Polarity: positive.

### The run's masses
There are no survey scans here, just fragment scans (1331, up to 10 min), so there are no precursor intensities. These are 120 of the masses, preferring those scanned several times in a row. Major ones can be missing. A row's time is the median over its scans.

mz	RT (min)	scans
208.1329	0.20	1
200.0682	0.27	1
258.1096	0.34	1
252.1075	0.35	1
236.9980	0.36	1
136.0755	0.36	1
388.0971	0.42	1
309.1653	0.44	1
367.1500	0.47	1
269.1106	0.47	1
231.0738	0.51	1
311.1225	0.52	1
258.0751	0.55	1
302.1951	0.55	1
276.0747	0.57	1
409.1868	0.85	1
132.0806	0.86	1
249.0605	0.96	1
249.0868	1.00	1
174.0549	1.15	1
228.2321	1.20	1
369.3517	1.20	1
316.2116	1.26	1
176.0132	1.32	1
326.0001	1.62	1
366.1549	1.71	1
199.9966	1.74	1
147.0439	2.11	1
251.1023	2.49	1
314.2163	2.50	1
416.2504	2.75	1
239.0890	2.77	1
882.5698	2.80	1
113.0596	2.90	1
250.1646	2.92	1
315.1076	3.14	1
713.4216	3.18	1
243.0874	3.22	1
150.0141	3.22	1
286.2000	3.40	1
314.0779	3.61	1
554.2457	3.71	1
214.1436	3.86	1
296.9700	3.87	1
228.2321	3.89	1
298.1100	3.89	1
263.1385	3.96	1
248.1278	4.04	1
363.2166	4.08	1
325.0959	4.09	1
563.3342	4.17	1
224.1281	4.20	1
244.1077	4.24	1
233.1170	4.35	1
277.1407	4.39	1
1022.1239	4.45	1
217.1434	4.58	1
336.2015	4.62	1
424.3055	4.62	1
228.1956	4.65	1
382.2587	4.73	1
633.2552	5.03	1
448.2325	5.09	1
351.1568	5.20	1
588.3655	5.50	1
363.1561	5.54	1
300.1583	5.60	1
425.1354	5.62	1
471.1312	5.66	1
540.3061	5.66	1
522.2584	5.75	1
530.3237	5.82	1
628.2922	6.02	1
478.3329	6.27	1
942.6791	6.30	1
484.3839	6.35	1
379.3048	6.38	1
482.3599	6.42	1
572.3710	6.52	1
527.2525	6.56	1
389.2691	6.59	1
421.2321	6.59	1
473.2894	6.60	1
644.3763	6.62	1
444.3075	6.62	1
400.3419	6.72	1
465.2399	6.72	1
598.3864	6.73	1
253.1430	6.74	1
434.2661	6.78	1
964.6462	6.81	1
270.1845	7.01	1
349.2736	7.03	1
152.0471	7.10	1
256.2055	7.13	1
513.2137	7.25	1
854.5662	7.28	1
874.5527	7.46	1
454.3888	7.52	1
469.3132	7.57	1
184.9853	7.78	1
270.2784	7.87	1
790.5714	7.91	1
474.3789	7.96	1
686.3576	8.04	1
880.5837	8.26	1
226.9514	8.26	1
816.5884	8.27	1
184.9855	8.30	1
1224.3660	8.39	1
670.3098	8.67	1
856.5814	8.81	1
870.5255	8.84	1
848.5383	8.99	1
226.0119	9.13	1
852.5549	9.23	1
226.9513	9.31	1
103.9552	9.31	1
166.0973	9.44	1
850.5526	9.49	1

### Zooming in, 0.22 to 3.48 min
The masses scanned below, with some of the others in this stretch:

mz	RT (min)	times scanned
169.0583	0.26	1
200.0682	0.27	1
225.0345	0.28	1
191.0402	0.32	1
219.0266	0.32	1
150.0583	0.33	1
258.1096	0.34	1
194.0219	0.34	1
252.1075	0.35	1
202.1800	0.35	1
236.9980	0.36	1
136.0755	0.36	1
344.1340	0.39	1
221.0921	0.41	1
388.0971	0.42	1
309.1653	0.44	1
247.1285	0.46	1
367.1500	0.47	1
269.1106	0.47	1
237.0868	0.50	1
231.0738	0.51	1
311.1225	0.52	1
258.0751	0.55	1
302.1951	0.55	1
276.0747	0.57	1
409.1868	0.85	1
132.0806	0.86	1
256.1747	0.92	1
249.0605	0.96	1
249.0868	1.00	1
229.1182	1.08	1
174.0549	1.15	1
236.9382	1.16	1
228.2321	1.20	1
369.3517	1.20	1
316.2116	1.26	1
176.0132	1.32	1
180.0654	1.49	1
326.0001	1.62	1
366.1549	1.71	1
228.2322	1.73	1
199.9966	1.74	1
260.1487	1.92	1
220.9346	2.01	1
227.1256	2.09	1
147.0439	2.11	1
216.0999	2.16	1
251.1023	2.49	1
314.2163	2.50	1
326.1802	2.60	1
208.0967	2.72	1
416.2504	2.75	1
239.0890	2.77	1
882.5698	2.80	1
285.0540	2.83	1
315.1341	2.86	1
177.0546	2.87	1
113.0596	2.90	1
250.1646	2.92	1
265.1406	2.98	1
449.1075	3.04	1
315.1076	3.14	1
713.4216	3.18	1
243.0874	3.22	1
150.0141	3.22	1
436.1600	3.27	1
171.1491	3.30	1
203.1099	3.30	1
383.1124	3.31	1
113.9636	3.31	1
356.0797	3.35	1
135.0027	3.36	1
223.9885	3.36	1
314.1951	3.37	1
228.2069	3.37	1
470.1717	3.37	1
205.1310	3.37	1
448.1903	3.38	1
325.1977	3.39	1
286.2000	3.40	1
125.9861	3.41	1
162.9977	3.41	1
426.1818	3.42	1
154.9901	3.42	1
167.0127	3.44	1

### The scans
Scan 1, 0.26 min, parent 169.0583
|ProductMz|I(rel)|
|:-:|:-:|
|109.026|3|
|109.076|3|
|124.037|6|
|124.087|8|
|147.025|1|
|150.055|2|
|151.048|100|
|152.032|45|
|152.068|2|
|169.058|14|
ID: [M+Na]+ of C5H10N2O3, probably Glutamine, NC(=O)CCC(N)C(=O)O. Estimated probability 0.81. Likely class: Carboxylic acids and derivatives.
Possible structures for C5H10N2O3 [M+Na]+ (probability):
81% Glutamine, NC(=O)CCC(N)C(=O)O
19% other
Assigned peaks:
169.058 C5H10N2NaO3+ (precursor)
152.032 C5H7NNaO3+ loss of NH3
151.048 C5H8N2NaO2+ loss of H2O
124.037 C4H7NNaO2+ loss of CH3NO

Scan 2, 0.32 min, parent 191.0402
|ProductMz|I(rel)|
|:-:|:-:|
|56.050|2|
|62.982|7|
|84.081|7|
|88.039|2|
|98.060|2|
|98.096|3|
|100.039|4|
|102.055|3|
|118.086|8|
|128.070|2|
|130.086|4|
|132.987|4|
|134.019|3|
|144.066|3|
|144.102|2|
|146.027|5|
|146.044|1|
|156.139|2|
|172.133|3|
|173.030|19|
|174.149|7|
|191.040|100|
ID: Appears at about the same time as scan 1, and together they fit one molecule, C5H10N2O3, as [M+Na]+ there and [M+2Na-H]+ here. Going by this scan only: Mass differences fit H2O to 173.030.

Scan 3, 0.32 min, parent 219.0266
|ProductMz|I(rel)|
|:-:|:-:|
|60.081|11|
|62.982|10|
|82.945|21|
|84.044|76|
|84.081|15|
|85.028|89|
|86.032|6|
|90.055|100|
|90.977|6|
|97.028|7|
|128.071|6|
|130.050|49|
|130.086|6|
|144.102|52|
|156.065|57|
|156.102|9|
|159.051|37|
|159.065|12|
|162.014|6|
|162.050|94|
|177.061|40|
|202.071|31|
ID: Low-mass fragments fit 130.050 C5H8NO3+, 97.028 C5H5O2+, 90.055 C3H8NO2+, 85.028 C4H5O2+, 84.044 C4H6NO+. Commonly read as 85.028 (the acylcarnitine marker), 84.044 (glutamate or glutamine fragment), though other structures fit.

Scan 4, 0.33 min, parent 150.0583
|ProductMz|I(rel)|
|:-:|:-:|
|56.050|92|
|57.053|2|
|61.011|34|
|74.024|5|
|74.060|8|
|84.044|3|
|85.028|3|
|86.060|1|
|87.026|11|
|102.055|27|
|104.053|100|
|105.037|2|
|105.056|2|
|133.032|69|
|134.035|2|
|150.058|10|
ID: Putatively Methionine (C5H11NO2S, [M+H]+): CSCCC(N)C(=O)O.
Assigned peaks:
150.058 C5H12NO2S+ (precursor)
133.032 C5H9O2S+ loss of NH3
105.037 C4H9OS+ loss of CH3NO
104.053 C4H10NS+ loss of CH2O2
102.055 C4H8NO2+ loss of CH4S
87.026 C4H7S+ loss of CH5NO2
85.028 C4H5O2+
84.044 C4H6NO+
74.060 C3H8NO+ loss of C2H4OS
74.024 C2H4NO2+ loss of C3H8S
61.011 C2H5S+ loss of C3H7NO2
56.050 C3H6N+ loss of C2H6O2S

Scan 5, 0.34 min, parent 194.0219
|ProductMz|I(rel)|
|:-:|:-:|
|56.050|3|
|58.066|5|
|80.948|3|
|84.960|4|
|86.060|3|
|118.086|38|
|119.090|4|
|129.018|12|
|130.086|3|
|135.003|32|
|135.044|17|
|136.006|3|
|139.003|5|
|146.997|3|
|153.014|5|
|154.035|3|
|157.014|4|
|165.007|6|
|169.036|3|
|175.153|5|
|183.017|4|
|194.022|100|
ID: Appears at about the same time as scan 4, and together they fit one molecule, C5H11NO2S, as [M+H]+ there and [M+2Na-H]+ here. From this scan alone: Low-mass fragments fit 86.060 C4H8NO+, 58.066 C3H8N+, 56.050 C3H6N+.

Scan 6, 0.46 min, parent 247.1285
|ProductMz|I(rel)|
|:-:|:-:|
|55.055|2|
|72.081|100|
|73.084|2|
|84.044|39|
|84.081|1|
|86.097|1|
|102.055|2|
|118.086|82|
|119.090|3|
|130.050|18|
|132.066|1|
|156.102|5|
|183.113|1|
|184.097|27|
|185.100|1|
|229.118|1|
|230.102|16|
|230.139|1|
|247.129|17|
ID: [M+H]+ of C10H18N2O5, probably gamma-glutamylvaline, CC(C)C(NC(=O)CCC(N)C(=O)O)C(=O)O. Estimated probability 0.71.
Possible structures for C10H18N2O5 [M+H]+ (probability):
71% gamma-glutamylvaline, CC(C)C(NC(=O)CCC(N)C(=O)O)C(=O)O
4% 2-amino-5-[[(1S)-1-carboxybutyl]amino]-5-oxopentanoic acid, CCCC(NC(=O)CCC(N)C(=O)O)C(=O)O
25% other
Assigned peaks:
247.129 C10H19N2O5+ (precursor)
230.102 C10H16NO5+ loss of NH3
184.097 C9H14NO3+ loss of CH5NO2
156.102 C8H14NO2+ loss of C2H5NO3
130.050 C5H8NO3+
118.086 C5H12NO2+
84.044 C4H6NO+
72.081 C4H10N+ valine immonium

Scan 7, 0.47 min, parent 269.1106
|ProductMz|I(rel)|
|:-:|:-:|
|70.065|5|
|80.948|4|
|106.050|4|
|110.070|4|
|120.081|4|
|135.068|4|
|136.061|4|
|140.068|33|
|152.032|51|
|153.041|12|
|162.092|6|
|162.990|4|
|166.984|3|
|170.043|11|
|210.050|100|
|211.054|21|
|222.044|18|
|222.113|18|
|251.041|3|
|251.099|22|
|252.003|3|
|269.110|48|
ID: Comes out with scan 6, and together they fit one molecule, C10H18N2O5, as [M+H]+ there and [M+Na]+ here. That would make the ion C10H18N2NaO5+.
Possible structures for C10H18N2O5 [M+Na]+ (probability):
10% gamma-glutamylvaline, CC(C)C(NC(=O)CCC(N)C(=O)O)C(=O)O
4% 2-amino-5-[[(1S)-1-carboxybutyl]amino]-5-oxopentanoic acid, CCCC(NC(=O)CCC(N)C(=O)O)C(=O)O
86% other
Assigned peaks:
269.110 C10H18N2NaO5+ (precursor)
170.043 C5H9NNaO4+ loss of C5H9NO
152.032 C5H7NNaO3+
140.068 C5H11NNaO2+
106.050 C3H8NO3+
70.065 C4H8N+

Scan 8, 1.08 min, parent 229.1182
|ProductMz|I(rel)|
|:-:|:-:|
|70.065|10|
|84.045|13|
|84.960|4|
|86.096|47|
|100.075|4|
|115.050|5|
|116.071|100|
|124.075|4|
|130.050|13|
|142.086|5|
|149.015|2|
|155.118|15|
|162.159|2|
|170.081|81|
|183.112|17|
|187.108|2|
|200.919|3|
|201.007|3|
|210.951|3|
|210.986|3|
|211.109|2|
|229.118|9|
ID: Likely formula C10H16N2O4 ([M+H]+, ion C10H17N2O4+). Estimated probability 0.84.
Assigned peaks:
229.118 C10H17N2O4+ (precursor)
183.112 C9H15N2O2+ loss of CH2O2
170.081 C8H12NO3+ loss of C2H5NO
155.118 C8H15N2O+ loss of C2H2O3
142.086 C7H12NO2+ loss of C3H5NO2
130.050 C5H8NO3+ loss of C5H9NO
116.071 C5H10NO2+
115.050 C4H7N2O2+
86.096 C5H12N+
84.045 C4H6NO+
70.065 C4H8N+

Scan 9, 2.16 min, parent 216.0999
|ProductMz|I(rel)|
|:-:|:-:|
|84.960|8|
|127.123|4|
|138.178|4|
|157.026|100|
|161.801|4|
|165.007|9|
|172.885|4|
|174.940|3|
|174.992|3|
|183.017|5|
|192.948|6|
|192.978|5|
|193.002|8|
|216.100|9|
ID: Ion formula C11H15NNaO2+; adduct and structure open. Another ion of the same compound would help confirm this. Estimated probability 0.93.
Assigned peaks:
216.100 C11H15NNaO2+ (precursor)
157.026 C8H6NaO2+ loss of C3H9N

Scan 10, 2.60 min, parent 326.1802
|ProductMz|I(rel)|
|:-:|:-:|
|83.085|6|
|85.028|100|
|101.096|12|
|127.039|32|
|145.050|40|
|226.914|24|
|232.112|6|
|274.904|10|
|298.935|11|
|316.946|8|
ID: Likely formula C13H24O8 ([M+NH4]+, ion C13H28NO8+). Estimated probability 0.93.
Assigned peaks:
145.050 C6H9O4+
127.039 C6H7O3+
101.096 C6H13O+
85.028 C4H5O2+
83.085 C6H11+

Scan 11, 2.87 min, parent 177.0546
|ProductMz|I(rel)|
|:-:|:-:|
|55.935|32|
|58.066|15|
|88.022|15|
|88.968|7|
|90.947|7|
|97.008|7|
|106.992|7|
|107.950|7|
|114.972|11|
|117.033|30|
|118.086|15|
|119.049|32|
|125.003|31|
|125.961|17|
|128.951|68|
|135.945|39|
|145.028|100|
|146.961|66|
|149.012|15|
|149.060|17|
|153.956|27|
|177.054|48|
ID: Ion formula probably C10H9O3+. Much of the strong signal is not assigned to this ion.

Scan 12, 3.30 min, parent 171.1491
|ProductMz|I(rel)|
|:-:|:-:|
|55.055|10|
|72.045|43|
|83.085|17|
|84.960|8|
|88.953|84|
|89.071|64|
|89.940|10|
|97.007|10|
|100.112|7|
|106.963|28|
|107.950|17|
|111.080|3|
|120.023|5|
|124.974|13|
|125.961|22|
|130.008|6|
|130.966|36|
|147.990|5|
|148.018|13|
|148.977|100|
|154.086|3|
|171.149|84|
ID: Likely formula C9H18N2O ([M+H]+, ion C9H19N2O+). Much of the strong signal is not assigned to this ion.

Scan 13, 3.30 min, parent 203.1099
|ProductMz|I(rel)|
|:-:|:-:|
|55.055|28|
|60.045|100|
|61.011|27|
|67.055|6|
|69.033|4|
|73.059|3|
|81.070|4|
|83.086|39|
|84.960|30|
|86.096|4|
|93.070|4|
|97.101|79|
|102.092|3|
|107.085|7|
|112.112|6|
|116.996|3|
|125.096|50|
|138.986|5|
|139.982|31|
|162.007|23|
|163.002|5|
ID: Ion formula C10H19O2S+; adduct and structure open. A better scan would help confirm this. Estimated probability 0.96.
Assigned peaks:
125.096 C8H13O+ loss of C2H6OS
107.085 C8H11+
97.101 C7H13+
83.086 C6H11+
69.033 C4H5O+
67.055 C5H7+
61.011 C2H5S+
55.055 C4H7+

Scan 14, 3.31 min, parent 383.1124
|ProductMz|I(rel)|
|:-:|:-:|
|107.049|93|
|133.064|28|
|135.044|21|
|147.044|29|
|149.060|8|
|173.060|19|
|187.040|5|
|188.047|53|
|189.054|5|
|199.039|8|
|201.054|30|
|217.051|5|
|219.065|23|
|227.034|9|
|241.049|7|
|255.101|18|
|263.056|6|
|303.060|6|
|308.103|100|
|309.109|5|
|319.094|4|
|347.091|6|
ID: Ion formula probably C21H19O7+. Estimated probability 0.69.
Assigned peaks:
347.091 C21H15O5+ loss of 2 H2O
308.103 C19H16O4+•
263.056 C13H11O6+
255.101 C16H15O3+
241.049 C14H9O4+
227.034 C13H7O4+
219.065 C12H11O4+
201.054 C12H9O3+
199.039 C12H7O3+
189.054 C11H9O3+
188.047 C11H8O3+•
187.040 C11H7O3+
173.060 C11H9O2+
149.060 C9H9O2+
147.044 C9H7O2+
135.044 C8H7O2+
133.064 C9H9O+
107.049 C7H7O+

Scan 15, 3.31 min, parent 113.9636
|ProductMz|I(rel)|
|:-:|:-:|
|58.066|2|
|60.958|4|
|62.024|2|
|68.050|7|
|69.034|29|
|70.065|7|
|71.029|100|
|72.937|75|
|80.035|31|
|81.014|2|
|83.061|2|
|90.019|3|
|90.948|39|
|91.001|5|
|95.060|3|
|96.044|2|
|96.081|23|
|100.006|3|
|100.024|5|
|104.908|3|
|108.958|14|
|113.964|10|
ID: Reads as iron adduct ion (FeC2H4NO+). A better scan would help confirm this. Estimated probability 0.90.

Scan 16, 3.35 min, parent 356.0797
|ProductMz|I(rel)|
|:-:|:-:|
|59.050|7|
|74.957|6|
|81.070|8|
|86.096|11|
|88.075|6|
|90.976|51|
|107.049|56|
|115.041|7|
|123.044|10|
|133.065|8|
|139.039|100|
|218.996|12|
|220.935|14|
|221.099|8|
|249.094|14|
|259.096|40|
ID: Low-mass fragments fit 139.039 C7H7O3+, 123.044 C7H7O2+, 107.049 C7H7O+, 88.075 C4H10NO+, 86.096 C5H12N+, 81.070 C6H9+, 59.050 C3H7O+.

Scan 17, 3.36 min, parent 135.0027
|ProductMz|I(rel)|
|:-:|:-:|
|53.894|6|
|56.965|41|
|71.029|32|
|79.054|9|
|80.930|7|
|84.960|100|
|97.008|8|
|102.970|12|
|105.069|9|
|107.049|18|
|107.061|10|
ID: Not annotated.

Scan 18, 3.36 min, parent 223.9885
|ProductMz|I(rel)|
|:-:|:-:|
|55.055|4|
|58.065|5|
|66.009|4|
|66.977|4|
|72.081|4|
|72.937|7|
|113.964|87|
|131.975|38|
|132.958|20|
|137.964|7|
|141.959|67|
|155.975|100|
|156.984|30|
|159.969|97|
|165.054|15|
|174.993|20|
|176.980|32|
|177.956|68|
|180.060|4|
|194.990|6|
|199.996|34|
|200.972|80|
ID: Likely inorganic or metal-containing ion. Estimated probability 0.80.

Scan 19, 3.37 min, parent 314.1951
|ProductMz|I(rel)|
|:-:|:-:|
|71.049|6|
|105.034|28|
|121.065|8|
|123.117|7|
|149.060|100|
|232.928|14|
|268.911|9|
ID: Ion formula probably C16H28NO5+. Estimated probability 0.68.
Assigned peaks:
149.060 C9H9O2+
123.117 C9H15+
121.065 C8H9O+
105.034 C7H5O+
71.049 C4H7O+

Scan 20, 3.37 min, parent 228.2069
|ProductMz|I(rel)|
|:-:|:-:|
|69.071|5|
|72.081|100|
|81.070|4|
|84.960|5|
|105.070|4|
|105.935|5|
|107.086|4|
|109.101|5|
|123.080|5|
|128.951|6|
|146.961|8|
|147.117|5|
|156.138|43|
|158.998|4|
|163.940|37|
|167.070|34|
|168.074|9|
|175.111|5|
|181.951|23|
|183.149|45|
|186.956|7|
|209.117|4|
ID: Ion formula probably C12H26N3O+. Estimated probability 0.58.
Assigned peaks:
183.149 C10H19N2O+ loss of C2H7N
156.138 C9H18NO+ loss of C3H8N2
123.080 C8H11O+
109.101 C8H13+
105.070 C8H9+
72.081 C4H10N+
69.071 C5H9+

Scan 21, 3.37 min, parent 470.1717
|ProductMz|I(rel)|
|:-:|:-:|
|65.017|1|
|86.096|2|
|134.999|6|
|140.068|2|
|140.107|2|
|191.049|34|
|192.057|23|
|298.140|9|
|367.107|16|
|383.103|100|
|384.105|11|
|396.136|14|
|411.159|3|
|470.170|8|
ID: Formula candidates: C22H29N3NaO5S+, score 0.09.

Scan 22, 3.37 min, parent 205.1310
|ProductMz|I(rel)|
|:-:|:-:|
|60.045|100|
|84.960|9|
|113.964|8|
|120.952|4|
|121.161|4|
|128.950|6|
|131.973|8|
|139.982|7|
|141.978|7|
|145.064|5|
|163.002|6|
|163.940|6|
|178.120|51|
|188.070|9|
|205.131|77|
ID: Ion formula C10H18N2NaO+; adduct and structure open. A better scan would help confirm this. Estimated probability 0.93.
Assigned peaks:
205.131 C10H18N2NaO+ (precursor)
178.120 C9H17NNaO+ loss of HCN
60.045 C2H6NO+

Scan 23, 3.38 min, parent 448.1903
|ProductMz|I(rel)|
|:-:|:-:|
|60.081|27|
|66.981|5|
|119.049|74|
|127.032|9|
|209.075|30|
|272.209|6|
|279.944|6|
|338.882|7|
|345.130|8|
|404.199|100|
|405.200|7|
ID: Low-mass fragments fit 60.081 C3H10N+. Formula candidates: C22H30N3O5S+, score 0.33.

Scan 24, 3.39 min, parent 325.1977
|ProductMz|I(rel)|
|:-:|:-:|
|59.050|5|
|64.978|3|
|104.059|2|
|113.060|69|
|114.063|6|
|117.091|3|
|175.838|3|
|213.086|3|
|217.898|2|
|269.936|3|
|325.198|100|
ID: Low-mass fragments fit 113.060 C6H9O2+, 59.050 C3H7O+.

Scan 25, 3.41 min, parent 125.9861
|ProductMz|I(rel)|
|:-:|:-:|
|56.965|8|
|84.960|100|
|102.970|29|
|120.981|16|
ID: Reads as calcium adduct ion (CaC3H4NO2+). Estimated probability 0.65.

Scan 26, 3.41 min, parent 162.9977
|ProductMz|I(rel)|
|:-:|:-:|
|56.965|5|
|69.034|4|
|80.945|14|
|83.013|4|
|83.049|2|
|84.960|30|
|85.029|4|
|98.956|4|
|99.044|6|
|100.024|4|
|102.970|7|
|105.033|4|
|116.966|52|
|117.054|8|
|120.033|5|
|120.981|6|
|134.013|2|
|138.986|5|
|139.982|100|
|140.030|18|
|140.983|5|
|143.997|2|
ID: Likely inorganic or metal-containing ion. A better scan would help confirm this. Estimated probability 0.78.

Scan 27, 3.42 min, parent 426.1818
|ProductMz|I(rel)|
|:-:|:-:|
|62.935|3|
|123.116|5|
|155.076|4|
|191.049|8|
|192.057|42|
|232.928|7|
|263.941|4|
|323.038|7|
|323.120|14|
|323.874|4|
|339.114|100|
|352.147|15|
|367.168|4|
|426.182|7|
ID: Formula candidates: C24H29NO4P+, score 0.21.

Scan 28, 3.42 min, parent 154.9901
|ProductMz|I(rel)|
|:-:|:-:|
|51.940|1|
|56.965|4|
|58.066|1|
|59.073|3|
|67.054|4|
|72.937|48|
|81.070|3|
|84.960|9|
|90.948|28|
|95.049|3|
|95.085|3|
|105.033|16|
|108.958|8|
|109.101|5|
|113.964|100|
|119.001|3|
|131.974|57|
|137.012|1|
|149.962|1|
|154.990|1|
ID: Likely inorganic or metal-containing ion. Estimated probability 0.80.

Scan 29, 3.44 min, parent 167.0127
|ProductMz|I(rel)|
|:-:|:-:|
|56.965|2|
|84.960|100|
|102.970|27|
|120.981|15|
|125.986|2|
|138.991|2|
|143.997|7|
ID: Likely inorganic or metal-containing ion. Estimated probability 0.80.

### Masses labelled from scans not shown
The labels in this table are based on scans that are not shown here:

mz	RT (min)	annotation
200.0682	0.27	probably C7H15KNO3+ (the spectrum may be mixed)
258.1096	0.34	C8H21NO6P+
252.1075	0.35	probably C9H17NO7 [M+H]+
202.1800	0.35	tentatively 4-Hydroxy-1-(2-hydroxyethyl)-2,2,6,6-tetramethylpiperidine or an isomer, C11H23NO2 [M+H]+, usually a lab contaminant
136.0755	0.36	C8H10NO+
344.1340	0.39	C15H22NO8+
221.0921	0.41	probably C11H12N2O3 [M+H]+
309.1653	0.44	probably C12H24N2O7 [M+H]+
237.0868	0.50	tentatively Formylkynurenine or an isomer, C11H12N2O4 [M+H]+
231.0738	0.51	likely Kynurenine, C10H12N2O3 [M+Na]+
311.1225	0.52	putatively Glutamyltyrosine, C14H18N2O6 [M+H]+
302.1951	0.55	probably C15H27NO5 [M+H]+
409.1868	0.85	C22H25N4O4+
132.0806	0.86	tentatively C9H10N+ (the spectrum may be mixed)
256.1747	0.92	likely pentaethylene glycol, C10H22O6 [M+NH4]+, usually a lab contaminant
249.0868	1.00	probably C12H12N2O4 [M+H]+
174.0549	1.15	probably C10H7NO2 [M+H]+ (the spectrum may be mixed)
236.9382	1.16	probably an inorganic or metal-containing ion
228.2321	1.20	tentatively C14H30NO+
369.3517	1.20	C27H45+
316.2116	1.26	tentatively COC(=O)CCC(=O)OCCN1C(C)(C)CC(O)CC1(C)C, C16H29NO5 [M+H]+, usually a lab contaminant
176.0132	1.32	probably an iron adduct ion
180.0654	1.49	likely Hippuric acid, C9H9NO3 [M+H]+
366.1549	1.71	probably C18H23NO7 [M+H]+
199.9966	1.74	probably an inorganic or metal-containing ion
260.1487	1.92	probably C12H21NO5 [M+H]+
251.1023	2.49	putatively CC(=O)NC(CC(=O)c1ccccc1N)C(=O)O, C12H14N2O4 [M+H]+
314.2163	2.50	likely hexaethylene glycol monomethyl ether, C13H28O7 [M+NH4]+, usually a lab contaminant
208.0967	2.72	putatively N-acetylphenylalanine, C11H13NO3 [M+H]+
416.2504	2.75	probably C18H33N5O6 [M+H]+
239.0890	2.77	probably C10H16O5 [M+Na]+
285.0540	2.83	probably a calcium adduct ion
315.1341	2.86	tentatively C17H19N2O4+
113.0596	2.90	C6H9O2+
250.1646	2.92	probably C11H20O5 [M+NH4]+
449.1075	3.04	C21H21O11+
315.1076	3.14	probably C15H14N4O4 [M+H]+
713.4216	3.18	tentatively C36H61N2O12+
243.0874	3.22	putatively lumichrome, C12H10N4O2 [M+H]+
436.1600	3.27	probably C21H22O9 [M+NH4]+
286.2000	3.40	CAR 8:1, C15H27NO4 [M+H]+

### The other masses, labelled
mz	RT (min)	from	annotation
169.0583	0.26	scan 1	likely Glutamine, C5H10N2O3 [M+Na]+
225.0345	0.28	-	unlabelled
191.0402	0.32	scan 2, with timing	probably [M+2Na-H]+ of the molecule that gives 169.0583 (likely Glutamine)
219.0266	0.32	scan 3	unlabelled
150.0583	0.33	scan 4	putatively Methionine, C5H11NO2S [M+H]+
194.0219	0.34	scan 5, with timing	probably [M+2Na-H]+ of the molecule that gives 150.0583 (putatively Methionine)
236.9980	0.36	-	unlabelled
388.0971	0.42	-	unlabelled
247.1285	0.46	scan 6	likely gamma-glutamylvaline, C10H18N2O5 [M+H]+
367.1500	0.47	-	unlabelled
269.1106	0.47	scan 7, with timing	probably [M+Na]+ of the molecule that gives 247.1285 (likely gamma-glutamylvaline)
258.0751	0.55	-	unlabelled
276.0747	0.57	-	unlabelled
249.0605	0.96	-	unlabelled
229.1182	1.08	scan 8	probably C10H16N2O4 [M+H]+
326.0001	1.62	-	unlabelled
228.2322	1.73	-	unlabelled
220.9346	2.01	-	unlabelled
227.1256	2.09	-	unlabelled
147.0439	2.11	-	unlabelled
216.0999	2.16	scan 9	probably C11H15NNaO2+
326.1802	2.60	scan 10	probably C13H24O8 [M+NH4]+
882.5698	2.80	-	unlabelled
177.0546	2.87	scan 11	tentatively C10H9O3+ (the spectrum may be mixed)
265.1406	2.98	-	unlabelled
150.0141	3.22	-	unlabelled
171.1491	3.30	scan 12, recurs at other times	probably C9H18N2O [M+H]+ (the spectrum may be mixed) (perhaps background, or a peak's tail)
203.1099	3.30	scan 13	probably C10H19O2S+
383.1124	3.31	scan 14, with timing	probably [M+H-2H2O]+ of the molecule that gives 436.1600 (C21H22O9)
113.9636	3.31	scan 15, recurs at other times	probably an iron adduct ion (perhaps background, or a peak's tail)
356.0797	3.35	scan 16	unlabelled
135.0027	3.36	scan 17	unlabelled
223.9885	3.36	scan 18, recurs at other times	probably an inorganic or metal-containing ion (perhaps background, or a peak's tail)
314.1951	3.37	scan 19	tentatively C16H28NO5+
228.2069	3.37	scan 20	tentatively C12H26N3O+
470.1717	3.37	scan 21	unlabelled
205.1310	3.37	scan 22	probably C10H18N2NaO+
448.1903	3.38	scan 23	unlabelled
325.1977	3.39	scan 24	unlabelled
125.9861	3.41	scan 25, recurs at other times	probably a calcium adduct ion (perhaps background, or a peak's tail)
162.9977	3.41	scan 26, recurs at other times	probably an inorganic or metal-containing ion (perhaps background, or a peak's tail)
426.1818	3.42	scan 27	unlabelled
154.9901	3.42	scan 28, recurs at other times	probably an inorganic or metal-containing ion (perhaps background, or a peak's tail)
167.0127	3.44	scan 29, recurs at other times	probably an inorganic or metal-containing ion (perhaps background, or a peak's tail)

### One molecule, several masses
- At 0.26 min, 2 masses probably come from one molecule, likely Glutamine (C5H10N2O3): 169.0583 [M+Na]+ and 191.0402 [M+2Na-H]+.
- At 0.33 min, 2 masses probably come from one molecule, putatively Methionine (C5H11NO2S): 150.0583 [M+H]+ and 194.0219 [M+2Na-H]+.
- At 0.46 min, 2 masses probably come from one molecule, likely gamma-glutamylvaline (C10H18N2O5): 247.1285 [M+H]+ and 269.1106 [M+Na]+.
- At 3.27 min, 2 masses probably come from one molecule, C21H22O9: 436.1600 [M+NH4]+ and 383.1124 [M+H-2H2O]+.